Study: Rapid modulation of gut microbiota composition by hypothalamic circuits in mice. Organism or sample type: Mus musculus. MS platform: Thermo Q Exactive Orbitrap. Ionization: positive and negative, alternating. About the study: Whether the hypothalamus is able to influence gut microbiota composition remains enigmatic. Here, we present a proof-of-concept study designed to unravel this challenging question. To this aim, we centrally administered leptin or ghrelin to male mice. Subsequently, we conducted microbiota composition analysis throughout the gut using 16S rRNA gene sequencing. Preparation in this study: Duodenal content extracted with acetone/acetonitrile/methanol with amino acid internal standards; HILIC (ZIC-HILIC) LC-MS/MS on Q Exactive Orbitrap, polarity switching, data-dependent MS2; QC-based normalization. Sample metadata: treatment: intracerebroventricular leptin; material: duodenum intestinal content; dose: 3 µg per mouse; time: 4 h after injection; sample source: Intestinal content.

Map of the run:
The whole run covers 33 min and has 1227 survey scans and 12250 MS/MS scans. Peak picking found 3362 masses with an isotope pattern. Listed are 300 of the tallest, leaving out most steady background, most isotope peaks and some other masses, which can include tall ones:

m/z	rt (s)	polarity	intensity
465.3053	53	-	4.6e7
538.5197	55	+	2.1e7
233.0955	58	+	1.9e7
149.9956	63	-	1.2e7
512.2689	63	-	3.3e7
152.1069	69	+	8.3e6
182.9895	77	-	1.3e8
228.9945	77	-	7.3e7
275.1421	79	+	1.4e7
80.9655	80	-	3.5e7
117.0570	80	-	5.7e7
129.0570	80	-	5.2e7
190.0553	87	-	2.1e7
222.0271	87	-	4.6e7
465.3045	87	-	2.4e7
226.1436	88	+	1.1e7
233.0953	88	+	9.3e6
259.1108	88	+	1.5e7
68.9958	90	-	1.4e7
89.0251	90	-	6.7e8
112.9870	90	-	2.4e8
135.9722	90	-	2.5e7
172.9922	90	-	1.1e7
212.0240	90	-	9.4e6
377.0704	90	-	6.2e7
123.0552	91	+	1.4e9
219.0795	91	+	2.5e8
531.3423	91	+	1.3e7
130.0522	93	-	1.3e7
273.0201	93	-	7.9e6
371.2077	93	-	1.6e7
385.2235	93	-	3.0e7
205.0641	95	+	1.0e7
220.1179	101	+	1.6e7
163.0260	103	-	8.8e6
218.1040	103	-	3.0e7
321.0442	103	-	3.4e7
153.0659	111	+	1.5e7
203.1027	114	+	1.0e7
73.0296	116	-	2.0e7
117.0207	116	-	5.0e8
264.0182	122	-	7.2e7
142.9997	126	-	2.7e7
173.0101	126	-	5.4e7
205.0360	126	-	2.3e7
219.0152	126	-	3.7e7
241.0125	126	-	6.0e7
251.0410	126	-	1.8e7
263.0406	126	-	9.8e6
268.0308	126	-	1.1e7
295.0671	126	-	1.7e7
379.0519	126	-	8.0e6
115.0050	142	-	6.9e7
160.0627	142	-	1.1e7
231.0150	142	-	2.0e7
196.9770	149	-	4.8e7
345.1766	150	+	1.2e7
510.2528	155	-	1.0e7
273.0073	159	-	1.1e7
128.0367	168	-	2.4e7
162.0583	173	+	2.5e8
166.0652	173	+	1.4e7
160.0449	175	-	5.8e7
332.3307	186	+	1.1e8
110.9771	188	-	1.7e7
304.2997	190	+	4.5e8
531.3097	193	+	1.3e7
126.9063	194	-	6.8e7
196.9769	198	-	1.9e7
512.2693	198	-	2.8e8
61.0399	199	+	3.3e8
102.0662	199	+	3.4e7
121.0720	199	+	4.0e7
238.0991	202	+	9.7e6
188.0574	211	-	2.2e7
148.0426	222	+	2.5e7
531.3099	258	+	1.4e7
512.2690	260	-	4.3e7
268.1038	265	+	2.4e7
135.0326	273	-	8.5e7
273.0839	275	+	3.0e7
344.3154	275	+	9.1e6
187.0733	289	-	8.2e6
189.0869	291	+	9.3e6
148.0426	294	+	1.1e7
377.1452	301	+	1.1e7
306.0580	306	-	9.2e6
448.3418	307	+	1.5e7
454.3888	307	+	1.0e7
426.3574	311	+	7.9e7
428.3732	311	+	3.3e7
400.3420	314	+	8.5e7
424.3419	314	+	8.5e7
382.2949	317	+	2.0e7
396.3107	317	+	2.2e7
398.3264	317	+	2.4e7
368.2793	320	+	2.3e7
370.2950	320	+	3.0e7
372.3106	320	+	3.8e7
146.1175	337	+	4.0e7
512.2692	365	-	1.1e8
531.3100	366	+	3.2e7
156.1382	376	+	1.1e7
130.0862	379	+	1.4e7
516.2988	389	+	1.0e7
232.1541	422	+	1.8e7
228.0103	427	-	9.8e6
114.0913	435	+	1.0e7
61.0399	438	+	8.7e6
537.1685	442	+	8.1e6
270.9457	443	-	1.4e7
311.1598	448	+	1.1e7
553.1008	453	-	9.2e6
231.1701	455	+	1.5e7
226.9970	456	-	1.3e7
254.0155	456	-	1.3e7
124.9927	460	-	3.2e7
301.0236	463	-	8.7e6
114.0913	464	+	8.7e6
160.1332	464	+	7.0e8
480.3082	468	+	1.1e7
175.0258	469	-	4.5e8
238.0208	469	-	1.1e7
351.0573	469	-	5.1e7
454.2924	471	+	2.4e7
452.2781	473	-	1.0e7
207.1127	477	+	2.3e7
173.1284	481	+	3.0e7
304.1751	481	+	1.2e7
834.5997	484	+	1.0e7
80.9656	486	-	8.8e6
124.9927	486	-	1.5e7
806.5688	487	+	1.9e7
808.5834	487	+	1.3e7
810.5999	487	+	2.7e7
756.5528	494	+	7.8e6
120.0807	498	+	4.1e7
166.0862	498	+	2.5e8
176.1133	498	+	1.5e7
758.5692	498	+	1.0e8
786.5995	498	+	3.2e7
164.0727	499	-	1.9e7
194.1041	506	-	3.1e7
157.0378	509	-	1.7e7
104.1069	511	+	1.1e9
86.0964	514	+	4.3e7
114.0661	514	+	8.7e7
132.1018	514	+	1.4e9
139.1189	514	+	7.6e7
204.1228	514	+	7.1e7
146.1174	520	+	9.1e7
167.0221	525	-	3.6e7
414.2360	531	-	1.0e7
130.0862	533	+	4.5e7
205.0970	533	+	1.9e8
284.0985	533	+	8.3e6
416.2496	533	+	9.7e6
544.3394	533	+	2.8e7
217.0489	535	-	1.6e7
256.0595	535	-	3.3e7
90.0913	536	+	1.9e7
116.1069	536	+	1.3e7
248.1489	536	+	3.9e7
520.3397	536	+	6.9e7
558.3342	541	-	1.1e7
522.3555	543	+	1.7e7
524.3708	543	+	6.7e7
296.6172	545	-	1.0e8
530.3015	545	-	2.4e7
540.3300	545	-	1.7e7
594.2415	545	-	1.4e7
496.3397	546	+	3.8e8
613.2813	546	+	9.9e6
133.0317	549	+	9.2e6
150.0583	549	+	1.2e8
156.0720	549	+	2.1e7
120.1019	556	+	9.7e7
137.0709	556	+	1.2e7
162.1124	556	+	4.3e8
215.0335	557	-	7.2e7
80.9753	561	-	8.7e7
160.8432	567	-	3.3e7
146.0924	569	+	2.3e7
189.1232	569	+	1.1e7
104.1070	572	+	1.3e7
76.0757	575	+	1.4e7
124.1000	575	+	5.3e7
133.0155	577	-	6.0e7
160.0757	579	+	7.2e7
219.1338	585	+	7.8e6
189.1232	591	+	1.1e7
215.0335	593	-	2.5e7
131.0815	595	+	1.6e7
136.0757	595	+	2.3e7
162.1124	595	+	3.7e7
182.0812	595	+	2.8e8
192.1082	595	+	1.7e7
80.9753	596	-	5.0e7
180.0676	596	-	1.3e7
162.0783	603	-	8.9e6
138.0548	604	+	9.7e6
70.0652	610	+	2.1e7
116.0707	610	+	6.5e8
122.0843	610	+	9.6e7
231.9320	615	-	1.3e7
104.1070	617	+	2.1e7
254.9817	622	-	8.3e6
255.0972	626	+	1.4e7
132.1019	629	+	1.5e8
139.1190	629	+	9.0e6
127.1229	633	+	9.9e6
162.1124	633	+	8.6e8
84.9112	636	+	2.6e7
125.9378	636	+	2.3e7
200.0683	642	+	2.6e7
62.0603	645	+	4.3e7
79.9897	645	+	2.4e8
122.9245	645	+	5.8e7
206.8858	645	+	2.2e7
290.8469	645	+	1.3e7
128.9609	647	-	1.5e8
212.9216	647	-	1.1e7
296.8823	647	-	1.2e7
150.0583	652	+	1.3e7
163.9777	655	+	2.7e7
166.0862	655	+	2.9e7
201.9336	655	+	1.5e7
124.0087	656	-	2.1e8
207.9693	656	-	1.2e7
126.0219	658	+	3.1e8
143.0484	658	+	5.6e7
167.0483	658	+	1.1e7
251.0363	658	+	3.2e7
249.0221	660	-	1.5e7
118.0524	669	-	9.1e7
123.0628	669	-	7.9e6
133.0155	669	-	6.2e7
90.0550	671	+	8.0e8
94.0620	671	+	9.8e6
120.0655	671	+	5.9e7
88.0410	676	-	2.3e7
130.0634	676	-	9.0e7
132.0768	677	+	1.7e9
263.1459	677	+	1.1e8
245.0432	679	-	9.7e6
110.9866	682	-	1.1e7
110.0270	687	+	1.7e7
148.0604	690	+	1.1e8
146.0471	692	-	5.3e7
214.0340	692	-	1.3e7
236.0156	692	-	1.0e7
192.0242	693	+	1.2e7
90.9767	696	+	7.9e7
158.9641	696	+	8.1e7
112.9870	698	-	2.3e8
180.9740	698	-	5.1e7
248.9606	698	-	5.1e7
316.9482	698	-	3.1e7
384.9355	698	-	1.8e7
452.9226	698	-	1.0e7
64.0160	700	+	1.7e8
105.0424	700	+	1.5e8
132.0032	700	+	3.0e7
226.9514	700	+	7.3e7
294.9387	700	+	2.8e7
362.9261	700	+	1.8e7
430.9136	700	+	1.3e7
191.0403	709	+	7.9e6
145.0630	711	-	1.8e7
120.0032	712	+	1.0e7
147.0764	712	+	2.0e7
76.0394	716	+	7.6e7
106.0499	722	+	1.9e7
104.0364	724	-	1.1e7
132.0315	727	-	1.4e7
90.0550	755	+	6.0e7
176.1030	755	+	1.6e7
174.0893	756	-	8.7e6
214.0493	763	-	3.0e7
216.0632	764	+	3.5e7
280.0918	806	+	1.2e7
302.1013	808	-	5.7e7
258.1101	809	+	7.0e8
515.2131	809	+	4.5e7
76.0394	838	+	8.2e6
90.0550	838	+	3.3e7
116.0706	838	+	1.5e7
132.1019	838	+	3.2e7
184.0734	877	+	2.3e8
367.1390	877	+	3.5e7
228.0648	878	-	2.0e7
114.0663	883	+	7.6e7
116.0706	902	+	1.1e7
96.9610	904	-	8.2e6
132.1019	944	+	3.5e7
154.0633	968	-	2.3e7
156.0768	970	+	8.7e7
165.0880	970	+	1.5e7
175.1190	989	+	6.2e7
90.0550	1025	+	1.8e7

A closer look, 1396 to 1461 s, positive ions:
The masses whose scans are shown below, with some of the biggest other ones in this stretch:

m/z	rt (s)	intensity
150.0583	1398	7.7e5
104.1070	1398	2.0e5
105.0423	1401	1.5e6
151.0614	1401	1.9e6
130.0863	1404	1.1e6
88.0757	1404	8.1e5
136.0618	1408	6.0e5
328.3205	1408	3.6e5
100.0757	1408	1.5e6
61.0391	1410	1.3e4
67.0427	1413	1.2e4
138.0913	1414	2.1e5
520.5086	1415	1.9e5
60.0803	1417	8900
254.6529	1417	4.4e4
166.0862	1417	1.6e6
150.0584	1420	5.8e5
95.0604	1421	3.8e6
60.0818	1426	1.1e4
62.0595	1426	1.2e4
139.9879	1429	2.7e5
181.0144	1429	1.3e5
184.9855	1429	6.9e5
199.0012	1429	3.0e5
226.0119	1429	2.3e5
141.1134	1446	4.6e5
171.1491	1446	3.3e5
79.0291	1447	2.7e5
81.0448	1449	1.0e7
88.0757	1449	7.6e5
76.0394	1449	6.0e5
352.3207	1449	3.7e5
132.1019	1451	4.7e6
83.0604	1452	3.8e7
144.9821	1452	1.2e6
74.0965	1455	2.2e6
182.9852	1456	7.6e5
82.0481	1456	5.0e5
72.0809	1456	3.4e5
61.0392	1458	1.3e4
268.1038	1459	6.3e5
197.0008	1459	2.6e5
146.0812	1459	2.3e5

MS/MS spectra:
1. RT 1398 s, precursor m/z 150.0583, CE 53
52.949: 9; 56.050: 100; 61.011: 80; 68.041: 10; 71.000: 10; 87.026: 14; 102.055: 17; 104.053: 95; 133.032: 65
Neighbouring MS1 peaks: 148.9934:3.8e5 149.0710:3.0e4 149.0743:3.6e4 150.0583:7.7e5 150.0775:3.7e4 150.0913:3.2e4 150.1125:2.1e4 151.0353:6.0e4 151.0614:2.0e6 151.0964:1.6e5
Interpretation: Neutral formula C5H11NO2S ([M+H]+); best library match Methionine, SMILES CSCCC(N)C(=O)O. Class: Organic acids and derivatives > Carboxylic acids and derivatives.
Assigned peaks: 56.050 C3H6N+ (C2H6O2S lost); 61.011 C2H5S+ (C3H7NO2 lost); 87.026 C4H7S+ (CH5NO2 lost); 102.055 C4H8NO2+ (CH4S lost); 104.053 C4H10NS+ (CH2O2 lost); 133.032 C5H9O2S+ (NH3 lost)

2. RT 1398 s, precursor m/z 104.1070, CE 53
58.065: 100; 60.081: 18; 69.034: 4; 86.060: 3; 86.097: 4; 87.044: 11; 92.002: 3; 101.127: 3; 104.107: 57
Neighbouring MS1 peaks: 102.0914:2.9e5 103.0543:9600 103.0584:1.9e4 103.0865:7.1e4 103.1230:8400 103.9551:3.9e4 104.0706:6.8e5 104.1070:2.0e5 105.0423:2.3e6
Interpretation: Composition C5H14NO+; not identified further. Class: Organonitrogen compounds.
Assigned peaks: 58.065 C3H8N+ (C2H6O lost); 60.081 C3H10N+ (C2H4O lost); 104.107 precursor

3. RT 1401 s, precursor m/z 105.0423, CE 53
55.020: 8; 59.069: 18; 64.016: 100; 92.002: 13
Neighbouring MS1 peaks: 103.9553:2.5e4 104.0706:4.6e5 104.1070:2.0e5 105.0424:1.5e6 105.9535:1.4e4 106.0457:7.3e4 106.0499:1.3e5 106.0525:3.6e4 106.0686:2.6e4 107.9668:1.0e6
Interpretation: Composition C4H6N2Na+; not identified further. This ion alone may not settle the call.
Assigned peaks: 64.016 C2H3NNa+ (C2H3N lost)

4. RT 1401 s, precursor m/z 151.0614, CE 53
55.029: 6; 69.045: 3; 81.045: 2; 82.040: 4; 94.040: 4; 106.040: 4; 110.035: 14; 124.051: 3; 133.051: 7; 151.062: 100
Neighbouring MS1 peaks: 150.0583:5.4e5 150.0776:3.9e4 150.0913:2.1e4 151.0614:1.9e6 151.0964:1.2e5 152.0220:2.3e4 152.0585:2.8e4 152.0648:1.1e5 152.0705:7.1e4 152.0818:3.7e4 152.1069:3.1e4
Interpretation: Level 3: related to the [M+H]+ ion of Hypoxanthine, O=c1[nH]cnc2[nH]cnc12, with +CH2 (+14.0157 Da). So [M+H]+ of C6H6N4O. Probably one more CH2 (methylated form or homolog); the site is not known. Treat the relationship as a lead only.
Assigned peaks: 55.029 C2H3N2+ (C4H4N2O lost); 69.045 C3H5N2+ (C3H2N2O lost); 81.045 C4H5N2+ (C2H2N2O lost); 82.040 C3H4N3+ (C3H3NO lost); 94.040 C4H4N3+ (C2H3NO lost); 106.040 C5H4N3+ (CH3NO lost); 110.035 C4H4N3O+ (C2H3N lost); 124.051 C5H6N3O+ (HCN lost); 133.051 C6H5N4+ (H2O lost); 151.062 precursor

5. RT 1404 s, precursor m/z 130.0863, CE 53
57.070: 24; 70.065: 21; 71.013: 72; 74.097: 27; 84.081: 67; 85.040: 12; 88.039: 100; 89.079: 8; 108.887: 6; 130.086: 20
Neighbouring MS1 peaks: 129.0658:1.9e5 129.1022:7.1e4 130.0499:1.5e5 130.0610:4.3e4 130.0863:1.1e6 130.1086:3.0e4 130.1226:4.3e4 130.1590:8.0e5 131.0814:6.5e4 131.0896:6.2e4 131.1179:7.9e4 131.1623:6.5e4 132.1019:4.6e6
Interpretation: Composition C6H12NO2+; not identified further. Class: Carboxylic acids and derivatives.
Assigned peaks: 57.070 C4H9+ (C2H3NO2 lost); 70.065 C4H8N+ (C2H4O2 lost); 71.013 C3H3O2+ (C3H9N lost); 74.097 C4H12N+ (C2O2 lost); 84.081 C5H10N+ (CH2O2 lost); 88.039 C3H6NO2+ (C3H6 lost); 130.086 precursor

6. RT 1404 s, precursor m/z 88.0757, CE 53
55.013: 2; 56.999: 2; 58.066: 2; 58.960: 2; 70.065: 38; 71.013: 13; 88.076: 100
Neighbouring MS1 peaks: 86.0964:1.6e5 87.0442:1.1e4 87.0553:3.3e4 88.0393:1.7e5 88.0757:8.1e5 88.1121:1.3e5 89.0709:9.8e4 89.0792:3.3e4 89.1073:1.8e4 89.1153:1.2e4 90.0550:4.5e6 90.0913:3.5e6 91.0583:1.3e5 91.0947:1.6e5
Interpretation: C4H10NO+; most likely C4H9NO as [M+H]+. No structure assigned.
Candidates for C4H9NO [M+H]+, with the chance of each: 0.15 2-(1-Aziridinyl)ethanol, OCCN1CC1; 0.06 pyrrolidin-3-ol, OC1CCNC1; 0.06 Morpholine, C1COCCN1; 0.04 3-aminobutan-2-one, CC(=O)C(C)N; 0.69 none of these
Assigned peaks: 58.066 C3H8N+ (CH2O lost); 70.065 C4H8N+ (H2O lost); 88.076 precursor

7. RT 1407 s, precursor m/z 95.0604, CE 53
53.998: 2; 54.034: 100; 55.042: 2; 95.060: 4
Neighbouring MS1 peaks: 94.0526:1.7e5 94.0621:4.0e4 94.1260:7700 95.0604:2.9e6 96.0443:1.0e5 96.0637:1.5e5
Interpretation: Composition C5H7N2+; not identified further.
Assigned peaks: 54.034 C3H4N+ (C2H3N lost); 95.060 precursor

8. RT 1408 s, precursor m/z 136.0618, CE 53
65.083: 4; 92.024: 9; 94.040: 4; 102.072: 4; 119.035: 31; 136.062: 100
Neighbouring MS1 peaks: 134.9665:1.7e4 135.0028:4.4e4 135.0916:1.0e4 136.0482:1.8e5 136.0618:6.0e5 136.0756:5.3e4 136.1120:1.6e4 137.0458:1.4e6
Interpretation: Composition C5H6N5+; not identified further.
Assigned peaks: 92.024 C4H2N3+ (CH4N2 lost); 94.040 C4H4N3+ (CH2N2 lost); 119.035 C5H3N4+ (NH3 lost); 136.062 precursor

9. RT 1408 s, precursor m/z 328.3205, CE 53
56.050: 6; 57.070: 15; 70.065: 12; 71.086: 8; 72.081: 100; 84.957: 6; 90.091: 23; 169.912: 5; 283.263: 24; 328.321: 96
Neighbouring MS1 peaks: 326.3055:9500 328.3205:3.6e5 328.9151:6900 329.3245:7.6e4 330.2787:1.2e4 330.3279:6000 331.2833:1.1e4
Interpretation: C20H42NO2+; most likely C20H41NO2 as [M+H]+. No structure assigned. Class: Fatty Acyls.
Candidates for C20H41NO2 [M+H]+, with the chance of each: 0.16 2-(dimethylamino)ethyl hexadecanoate, CCCCCCCCCCCCCCCC(=O)OCCN(C)C; 0.09 1-(dimethylamino)ethyl hexadecanoate, CCCCCCCCCCCCCCCC(=O)OC(C)N(C)C; 0.75 none of these
Assigned peaks: 56.050 C3H6N+; 57.070 C4H9+; 70.065 C4H8N+; 71.086 C5H11+; 72.081 C4H10N+; 90.091 C4H12NO+; 283.263 C18H35O2+ (C2H7N lost); 328.321 precursor

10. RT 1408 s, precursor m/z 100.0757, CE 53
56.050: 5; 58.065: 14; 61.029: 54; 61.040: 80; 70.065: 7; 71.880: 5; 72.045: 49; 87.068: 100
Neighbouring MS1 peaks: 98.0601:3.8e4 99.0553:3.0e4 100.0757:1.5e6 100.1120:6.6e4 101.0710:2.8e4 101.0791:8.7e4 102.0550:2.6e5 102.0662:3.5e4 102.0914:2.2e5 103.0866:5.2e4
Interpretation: Composition C5H10NO+; not identified further.
Assigned peaks: 56.050 C3H6N+ (C2H4O lost); 58.065 C3H8N+ (C2H2O lost); 70.065 C4H8N+ (CH2O lost); 72.045 C3H6NO+ (C2H4 lost)

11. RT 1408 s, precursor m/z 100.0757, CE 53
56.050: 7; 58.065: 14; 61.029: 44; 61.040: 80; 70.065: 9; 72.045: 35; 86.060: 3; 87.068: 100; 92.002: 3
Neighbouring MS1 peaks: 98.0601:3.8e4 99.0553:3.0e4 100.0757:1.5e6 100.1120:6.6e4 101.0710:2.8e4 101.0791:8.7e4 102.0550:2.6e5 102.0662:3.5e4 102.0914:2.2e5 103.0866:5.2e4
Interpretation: Composition C5H10NO+; not identified further.
Assigned peaks: 56.050 C3H6N+ (C2H4O lost); 58.065 C3H8N+ (C2H2O lost); 70.065 C4H8N+ (CH2O lost); 72.045 C3H6NO+ (C2H4 lost)

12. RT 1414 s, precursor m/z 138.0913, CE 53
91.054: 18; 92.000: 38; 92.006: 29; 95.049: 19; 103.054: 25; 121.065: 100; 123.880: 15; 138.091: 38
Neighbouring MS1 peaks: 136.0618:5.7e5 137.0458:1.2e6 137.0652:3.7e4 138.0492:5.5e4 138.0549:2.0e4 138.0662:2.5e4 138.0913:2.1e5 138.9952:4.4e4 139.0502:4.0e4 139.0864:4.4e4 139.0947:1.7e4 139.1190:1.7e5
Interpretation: Composition C8H12NO+; not identified further.
Assigned peaks: 91.054 C7H7+ (CH5NO lost); 95.049 C6H7O+ (C2H5N lost); 103.054 C8H7+ (H2O + NH3 lost); 121.065 C8H9O+ (NH3 lost); 138.091 precursor

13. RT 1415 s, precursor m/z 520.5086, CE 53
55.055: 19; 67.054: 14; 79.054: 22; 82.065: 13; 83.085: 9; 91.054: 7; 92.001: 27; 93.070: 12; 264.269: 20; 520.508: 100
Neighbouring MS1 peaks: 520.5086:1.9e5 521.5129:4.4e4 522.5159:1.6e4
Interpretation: Lipid: Cer 18:1;O2/16:0 (C34H67NO3, [M+H-H2O]+).
Assigned peaks: 55.055 C4H7+; 67.054 C5H7+; 79.054 C6H7+; 82.065 C5H8N+; 83.085 C6H11+; 91.054 C7H7+; 93.070 C7H9+; 264.269 C18H34N+; 520.508 precursor

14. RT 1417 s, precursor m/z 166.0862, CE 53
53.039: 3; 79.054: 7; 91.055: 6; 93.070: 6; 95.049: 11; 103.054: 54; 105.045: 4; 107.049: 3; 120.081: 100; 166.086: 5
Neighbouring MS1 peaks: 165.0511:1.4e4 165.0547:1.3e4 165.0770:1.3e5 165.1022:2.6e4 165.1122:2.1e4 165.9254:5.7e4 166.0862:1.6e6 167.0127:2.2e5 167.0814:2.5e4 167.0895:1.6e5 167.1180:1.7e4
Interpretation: Putatively Phenylalanine (C9H11NO2, [M+H]+): NC(Cc1ccccc1)C(=O)O.
Assigned peaks: 53.039 C4H5+ (C5H7NO2 lost); 79.054 C6H7+ from *c1ccccc1; 91.055 C7H7+ benzyl/tropylium; 93.070 C7H9+ from *Cc1ccccc1; 95.049 C6H7O+ (C3H5NO lost); 103.054 C8H7+ (CH5NO2 lost); 107.049 C7H7O+ (C2H5NO lost); 120.081 C8H10N+ phenylalanine immonium; 166.086 precursor

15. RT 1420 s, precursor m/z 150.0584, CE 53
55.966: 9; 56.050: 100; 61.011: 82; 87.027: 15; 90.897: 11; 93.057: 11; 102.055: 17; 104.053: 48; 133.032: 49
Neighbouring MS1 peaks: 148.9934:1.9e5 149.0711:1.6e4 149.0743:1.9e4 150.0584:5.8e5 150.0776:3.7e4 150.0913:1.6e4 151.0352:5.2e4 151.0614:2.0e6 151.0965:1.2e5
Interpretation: Methionine, C5H11NO2S, [M+H]+, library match (level 2). SMILES CSCCC(N)C(=O)O.
Assigned peaks: 56.050 C3H6N+ (C2H6O2S lost); 61.011 C2H5S+ (C3H7NO2 lost); 87.027 C4H7S+ (CH5NO2 lost); 102.055 C4H8NO2+ (CH4S lost); 104.053 C4H10NS+ (CH2O2 lost); 133.032 C5H9O2S+ (NH3 lost)

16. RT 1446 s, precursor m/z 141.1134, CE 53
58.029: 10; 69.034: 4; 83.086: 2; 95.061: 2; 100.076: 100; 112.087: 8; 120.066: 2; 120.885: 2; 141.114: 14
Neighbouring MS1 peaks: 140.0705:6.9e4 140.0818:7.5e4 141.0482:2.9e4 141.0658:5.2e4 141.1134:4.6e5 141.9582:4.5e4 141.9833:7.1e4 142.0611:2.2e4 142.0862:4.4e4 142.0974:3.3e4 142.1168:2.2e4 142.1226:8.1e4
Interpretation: Composition C6H13N4+; not identified further.

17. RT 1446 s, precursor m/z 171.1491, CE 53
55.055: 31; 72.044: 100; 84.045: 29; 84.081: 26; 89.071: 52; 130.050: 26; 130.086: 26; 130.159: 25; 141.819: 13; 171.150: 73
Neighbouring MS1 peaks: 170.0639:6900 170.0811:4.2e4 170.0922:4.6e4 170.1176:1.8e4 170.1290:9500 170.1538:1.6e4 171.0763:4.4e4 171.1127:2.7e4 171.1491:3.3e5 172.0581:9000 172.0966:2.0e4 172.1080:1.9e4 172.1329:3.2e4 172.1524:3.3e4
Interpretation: [M+H]+ of C9H18N2O; best candidate, uncertain: 3-Cyclohexyl-1,1-dimethylurea, CN(C)C(=O)NC1CCCCC1.
Candidates for C9H18N2O [M+H]+, with the chance of each: 0.60 3-Cyclohexyl-1,1-dimethylurea, CN(C)C(=O)NC1CCCCC1; 0.10 N,N,4,4,6-pentamethyl-5,6-dihydro-1,3-oxazin-2-amine, CC1CC(C)(C)N=C(N(C)C)O1; 0.30 none of these
Assigned peaks: 55.055 C4H7+ (C5H12N2O lost); 72.044 C3H6NO+ (C6H13N lost); 84.045 C4H6NO+ (C5H13N lost); 84.081 C5H10N+ (C4H9NO lost); 89.071 C3H9N2O+ (C6H10 lost); 171.150 precursor

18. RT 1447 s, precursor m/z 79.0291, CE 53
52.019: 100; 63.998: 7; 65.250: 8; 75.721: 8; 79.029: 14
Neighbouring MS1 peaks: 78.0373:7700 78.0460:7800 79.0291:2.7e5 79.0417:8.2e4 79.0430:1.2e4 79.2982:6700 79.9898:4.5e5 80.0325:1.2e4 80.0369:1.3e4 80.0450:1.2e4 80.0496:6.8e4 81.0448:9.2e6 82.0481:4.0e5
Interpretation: C4H3N2+; most likely C4H2N2 as [M+H]+. No structure assigned.
Candidates for C4H2N2 [M+H]+, with the chance of each: 0.37 fumaronitrile, N#CC=CC#N; 0.63 none of these
Assigned peaks: 52.019 C3H2N+ (HCN lost); 79.029 precursor

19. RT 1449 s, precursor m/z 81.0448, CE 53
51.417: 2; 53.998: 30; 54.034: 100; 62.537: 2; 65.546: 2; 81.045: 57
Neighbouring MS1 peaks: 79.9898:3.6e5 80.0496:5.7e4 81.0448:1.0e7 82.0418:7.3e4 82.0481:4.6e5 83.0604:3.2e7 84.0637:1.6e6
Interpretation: C4H5N2+; most likely C4H4N2 as [M+H]+. No structure assigned.
Candidates for C4H4N2 [M+H]+, with the chance of each: 0.29 Pyrimidine, c1cncnc1; 0.07 Pyridazine, c1ccnnc1; 0.07 Pyrazine, c1cnccn1; 0.57 none of these
Assigned peaks: 54.034 C3H4N+ (HCN lost); 81.045 precursor

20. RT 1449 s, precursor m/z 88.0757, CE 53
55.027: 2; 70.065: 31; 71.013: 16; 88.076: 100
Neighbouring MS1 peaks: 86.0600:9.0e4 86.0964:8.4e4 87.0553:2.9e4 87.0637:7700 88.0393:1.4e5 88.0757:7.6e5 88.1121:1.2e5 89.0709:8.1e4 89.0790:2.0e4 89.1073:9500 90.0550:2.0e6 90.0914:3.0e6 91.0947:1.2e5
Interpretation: C4H10NO+; most likely C4H9NO as [M+H]+. No structure assigned.
Candidates for C4H9NO [M+H]+, with the chance of each: 0.26 2-(1-Aziridinyl)ethanol, OCCN1CC1; 0.05 1-aminocyclobutan-1-ol, NC1(O)CCC1; 0.69 none of these
Assigned peaks: 70.065 C4H8N+ (H2O lost); 88.076 precursor

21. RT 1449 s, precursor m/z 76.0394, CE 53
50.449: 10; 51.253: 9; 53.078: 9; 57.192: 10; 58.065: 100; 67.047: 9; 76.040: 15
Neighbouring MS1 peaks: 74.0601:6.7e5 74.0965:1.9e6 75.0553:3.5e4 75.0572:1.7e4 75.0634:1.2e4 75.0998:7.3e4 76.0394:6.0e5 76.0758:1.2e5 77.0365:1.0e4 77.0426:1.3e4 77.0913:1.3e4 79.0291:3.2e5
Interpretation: Ion formula probably C2H6NO2+. Some main peaks are unassigned, so the spectrum may be mixed.

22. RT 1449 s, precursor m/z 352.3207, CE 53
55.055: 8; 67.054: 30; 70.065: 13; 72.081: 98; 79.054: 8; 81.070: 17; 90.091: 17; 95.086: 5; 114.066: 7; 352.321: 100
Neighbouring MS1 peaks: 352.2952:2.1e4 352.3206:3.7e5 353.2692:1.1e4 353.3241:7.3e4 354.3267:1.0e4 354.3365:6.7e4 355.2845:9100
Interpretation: Tentatively 2-(dimethylamino)ethyl (9Z,12Z)-octadeca-9,12-dienoate, CCCCCC=CCC=CCCCCCCCC(=O)OCCN(C)C or a related isomer (C22H41NO2, [M+H]+). Class: Fatty Acyls.
Assigned peaks: 55.055 C4H7+; 67.054 C5H7+; 70.065 C4H8N+; 72.081 C4H10N+; 79.054 C6H7+; 81.070 C6H9+; 90.091 C4H12NO+; 95.086 C7H11+; 352.321 precursor

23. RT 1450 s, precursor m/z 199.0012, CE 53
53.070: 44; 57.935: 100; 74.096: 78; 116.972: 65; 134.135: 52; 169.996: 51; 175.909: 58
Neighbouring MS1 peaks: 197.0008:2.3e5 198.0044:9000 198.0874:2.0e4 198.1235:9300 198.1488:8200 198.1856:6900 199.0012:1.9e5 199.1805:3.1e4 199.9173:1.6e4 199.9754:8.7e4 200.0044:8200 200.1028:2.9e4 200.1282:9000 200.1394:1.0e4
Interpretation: Reads as inorganic or metal-containing ion. A better scan would help confirm this.

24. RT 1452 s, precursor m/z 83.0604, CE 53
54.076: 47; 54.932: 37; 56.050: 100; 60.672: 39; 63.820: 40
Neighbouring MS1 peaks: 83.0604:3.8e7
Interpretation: C4H7N2+; most likely C4H6N2 as [M+H]+. No structure assigned. Some main peaks are unassigned, so the spectrum may be mixed.

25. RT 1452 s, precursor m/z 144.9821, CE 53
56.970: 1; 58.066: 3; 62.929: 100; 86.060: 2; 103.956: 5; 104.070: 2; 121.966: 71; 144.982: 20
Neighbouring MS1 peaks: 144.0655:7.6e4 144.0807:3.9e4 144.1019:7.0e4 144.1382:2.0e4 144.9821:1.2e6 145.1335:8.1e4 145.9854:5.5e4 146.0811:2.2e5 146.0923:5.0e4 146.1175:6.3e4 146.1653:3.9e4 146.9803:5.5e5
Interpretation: Reads as inorganic or metal-containing ion.

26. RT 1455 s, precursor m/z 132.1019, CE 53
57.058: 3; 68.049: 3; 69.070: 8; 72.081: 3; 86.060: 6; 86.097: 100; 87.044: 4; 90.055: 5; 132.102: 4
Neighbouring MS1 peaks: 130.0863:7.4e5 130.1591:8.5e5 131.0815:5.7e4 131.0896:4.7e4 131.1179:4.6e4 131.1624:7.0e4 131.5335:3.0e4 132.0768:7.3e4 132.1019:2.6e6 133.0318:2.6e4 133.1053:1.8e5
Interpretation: Tentatively Leucine, CC(C)CC(N)C(=O)O or a related isomer (C6H13NO2, [M+H]+). Class: Carboxylic acids and derivatives.
Candidates for C6H13NO2 [M+H]+, with the chance of each: 0.27 Leucine, CC(C)CC(N)C(=O)O; 0.09 Isoleucine, CCC(C)C(N)C(=O)O; 0.64 none of these
Assigned peaks: 69.070 C5H9+ (CH5NO2 lost); 86.060 C4H8NO+ (C2H6O lost); 86.097 C5H12N+ (CH2O2 lost); 90.055 C3H8NO2+ (C3H6 lost); 132.102 precursor

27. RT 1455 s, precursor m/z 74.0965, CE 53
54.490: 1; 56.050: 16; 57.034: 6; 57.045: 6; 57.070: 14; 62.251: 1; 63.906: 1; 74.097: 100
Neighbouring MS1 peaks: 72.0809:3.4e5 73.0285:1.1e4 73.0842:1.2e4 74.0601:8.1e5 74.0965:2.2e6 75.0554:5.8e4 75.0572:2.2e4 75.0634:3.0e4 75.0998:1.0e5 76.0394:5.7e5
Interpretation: Composition C4H12N+; not identified further.

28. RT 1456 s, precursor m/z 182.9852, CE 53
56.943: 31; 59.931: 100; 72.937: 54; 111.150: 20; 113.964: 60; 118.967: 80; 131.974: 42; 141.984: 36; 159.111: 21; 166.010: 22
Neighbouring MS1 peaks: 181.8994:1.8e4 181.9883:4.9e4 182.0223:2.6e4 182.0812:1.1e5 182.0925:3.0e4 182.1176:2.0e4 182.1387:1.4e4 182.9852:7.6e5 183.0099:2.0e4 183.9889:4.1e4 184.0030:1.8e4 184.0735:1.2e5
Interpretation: Reads as inorganic or metal-containing ion.

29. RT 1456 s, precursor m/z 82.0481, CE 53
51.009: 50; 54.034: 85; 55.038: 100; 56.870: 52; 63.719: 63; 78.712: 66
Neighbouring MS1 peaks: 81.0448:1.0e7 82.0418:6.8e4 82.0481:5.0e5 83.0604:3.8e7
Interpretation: Composition C4H5N2+; not identified further. The selected precursor is its M+1 isotope peak.

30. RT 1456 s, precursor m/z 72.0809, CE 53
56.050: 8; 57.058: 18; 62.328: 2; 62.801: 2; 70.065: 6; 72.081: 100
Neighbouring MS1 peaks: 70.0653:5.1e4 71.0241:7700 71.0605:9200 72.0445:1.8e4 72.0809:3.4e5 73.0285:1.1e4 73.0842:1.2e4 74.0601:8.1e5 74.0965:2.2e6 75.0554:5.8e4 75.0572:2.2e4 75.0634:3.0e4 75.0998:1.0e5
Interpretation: Composition C4H10N+; not identified further.
Assigned peaks: 56.050 C3H6N+ (CH4 lost); 72.081 precursor

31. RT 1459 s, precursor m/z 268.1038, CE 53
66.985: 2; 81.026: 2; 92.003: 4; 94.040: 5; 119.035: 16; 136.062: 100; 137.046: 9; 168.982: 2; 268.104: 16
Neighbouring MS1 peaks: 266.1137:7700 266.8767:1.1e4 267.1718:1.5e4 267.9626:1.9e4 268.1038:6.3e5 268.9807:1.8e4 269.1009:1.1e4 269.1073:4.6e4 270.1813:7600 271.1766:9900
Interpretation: Likely Adenosine, Nc1ncnc2c1ncn2C1OC(CO)C(O)C1O (C10H13N5O4, [M+H]+). Class: Purine nucleosides.
Candidates for C10H13N5O4 [M+H]+, with the chance of each: 0.84 Adenosine, Nc1ncnc2c1ncn2C1OC(CO)C(O)C1O; 0.16 none of these
Assigned peaks: 94.040 C4H4N3+ (C6H10N2O4 lost); 119.035 C5H3N4+ (C5H11NO4 lost); 136.062 C5H6N5+ protonated adenine; 137.046 C5H5N4O+ (C5H9NO3 lost); 268.104 precursor

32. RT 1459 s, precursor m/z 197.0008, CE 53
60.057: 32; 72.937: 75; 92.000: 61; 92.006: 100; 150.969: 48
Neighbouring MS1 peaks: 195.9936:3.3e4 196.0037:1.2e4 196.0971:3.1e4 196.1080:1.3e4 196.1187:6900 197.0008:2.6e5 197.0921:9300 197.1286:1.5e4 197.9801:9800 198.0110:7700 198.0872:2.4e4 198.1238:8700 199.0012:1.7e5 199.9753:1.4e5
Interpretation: Reads as inorganic or metal-containing ion. A better scan would help confirm this.

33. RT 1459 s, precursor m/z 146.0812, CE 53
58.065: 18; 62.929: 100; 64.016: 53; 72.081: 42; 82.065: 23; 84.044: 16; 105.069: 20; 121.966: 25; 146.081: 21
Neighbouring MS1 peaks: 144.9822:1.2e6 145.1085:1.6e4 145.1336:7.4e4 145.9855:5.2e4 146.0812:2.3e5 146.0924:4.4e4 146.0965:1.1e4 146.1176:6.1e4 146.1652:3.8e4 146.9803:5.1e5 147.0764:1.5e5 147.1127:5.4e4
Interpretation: C6H12NO3+; most likely C6H11NO3 as [M+H]+. No structure assigned. Class: Carboxylic acids and derivatives.
Candidates for C6H11NO3 [M+H]+, with the chance of each: 0.07 O=C(O)C1CCC(O)CN1; 0.05 3-amino-4-methyl-2-oxopentanoic acid, CC(C)C(N)C(=O)C(=O)O; 0.05 2-formamido-3-methylbutanoic acid, CC(C)C(NC=O)C(=O)O; 0.83 none of these
Assigned peaks: 58.065 C3H8N+ (C3H4O3 lost); 72.081 C4H10N+ (C2H2O3 lost); 82.065 C5H8N+ (CH2O2 + H2O lost); 84.044 C4H6NO+ (C2H6O2 lost); 146.081 precursor

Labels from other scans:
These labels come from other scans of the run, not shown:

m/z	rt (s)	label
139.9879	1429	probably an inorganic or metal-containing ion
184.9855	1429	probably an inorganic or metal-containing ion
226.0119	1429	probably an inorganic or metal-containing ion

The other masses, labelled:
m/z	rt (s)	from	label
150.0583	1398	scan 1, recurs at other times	putatively Methionine, C5H11NO2S [M+H]+ (perhaps background, or a peak's tail)
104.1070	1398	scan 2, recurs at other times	C5H14NO+ (perhaps background, or a peak's tail)
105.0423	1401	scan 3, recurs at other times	probably C4H6N2Na+ (perhaps background, or a peak's tail)
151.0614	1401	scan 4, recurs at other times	probably C6H6N4O [M+H]+ (perhaps background, or a peak's tail)
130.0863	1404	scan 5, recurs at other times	C6H12NO2+ (perhaps background, or a peak's tail)
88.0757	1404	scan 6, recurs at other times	probably C4H9NO [M+H]+ (perhaps background, or a peak's tail)
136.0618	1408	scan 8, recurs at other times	C5H6N5+ (perhaps background, or a peak's tail)
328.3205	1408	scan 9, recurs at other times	probably C20H41NO2 [M+H]+ (perhaps background, or a peak's tail)
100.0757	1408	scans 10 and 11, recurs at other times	C5H10NO+ (perhaps background, or a peak's tail)
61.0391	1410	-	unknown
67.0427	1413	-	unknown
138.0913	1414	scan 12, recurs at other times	C8H12NO+ (perhaps background, or a peak's tail)
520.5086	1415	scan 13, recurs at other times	Cer 18:1;O2/16:0, C34H67NO3 [M+H-H2O]+ (perhaps background, or a peak's tail)
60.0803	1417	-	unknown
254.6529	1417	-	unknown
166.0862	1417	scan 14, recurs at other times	putatively Phenylalanine, C9H11NO2 [M+H]+ (perhaps background, or a peak's tail)
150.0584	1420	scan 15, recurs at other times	putatively Methionine, C5H11NO2S [M+H]+ (perhaps background, or a peak's tail)
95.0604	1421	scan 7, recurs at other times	C5H7N2+ (perhaps background, or a peak's tail)
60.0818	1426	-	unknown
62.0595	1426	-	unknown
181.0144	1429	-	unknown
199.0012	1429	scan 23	probably an inorganic or metal-containing ion
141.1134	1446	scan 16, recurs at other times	probably C6H13N4+ (perhaps background, or a peak's tail)
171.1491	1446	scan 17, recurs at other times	tentatively 3-Cyclohexyl-1,1-dimethylurea, C9H18N2O [M+H]+ (perhaps background, or a peak's tail)
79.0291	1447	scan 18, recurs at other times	probably C4H2N2 [M+H]+ (perhaps background, or a peak's tail)
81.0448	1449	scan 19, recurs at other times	probably C4H4N2 [M+H]+ (perhaps background, or a peak's tail)
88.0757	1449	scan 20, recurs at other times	probably C4H9NO [M+H]+ (perhaps background, or a peak's tail)
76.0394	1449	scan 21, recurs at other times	tentatively C2H6NO2+ (the spectrum may be mixed) (perhaps background, or a peak's tail)
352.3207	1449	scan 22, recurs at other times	tentatively 2-(dimethylamino)ethyl (9Z,12Z)-octadeca-9,12-dienoate or an isomer, C22H41NO2 [M+H]+ (perhaps background, or a peak's tail)
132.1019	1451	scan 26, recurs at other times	tentatively Leucine or an isomer, C6H13NO2 [M+H]+ (perhaps background, or a peak's tail)
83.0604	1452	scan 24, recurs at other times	probably C4H6N2 [M+H]+ (the spectrum may be mixed) (perhaps background, or a peak's tail)
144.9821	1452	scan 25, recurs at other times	probably an inorganic or metal-containing ion (perhaps background, or a peak's tail)
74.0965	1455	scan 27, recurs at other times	probably C4H12N+ (perhaps background, or a peak's tail)
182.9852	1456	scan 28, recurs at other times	probably an inorganic or metal-containing ion (perhaps background, or a peak's tail)
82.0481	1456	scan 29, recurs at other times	perhaps an isotope peak of C4H5N2+ (perhaps background, or a peak's tail)
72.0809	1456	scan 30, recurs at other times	C4H10N+ (perhaps background, or a peak's tail)
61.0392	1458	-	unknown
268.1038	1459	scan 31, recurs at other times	likely Adenosine, C10H13N5O4 [M+H]+ (perhaps background, or a peak's tail)
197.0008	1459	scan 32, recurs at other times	probably an inorganic or metal-containing ion (perhaps background, or a peak's tail)
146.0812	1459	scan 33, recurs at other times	probably C6H11NO3 [M+H]+ (perhaps background, or a peak's tail)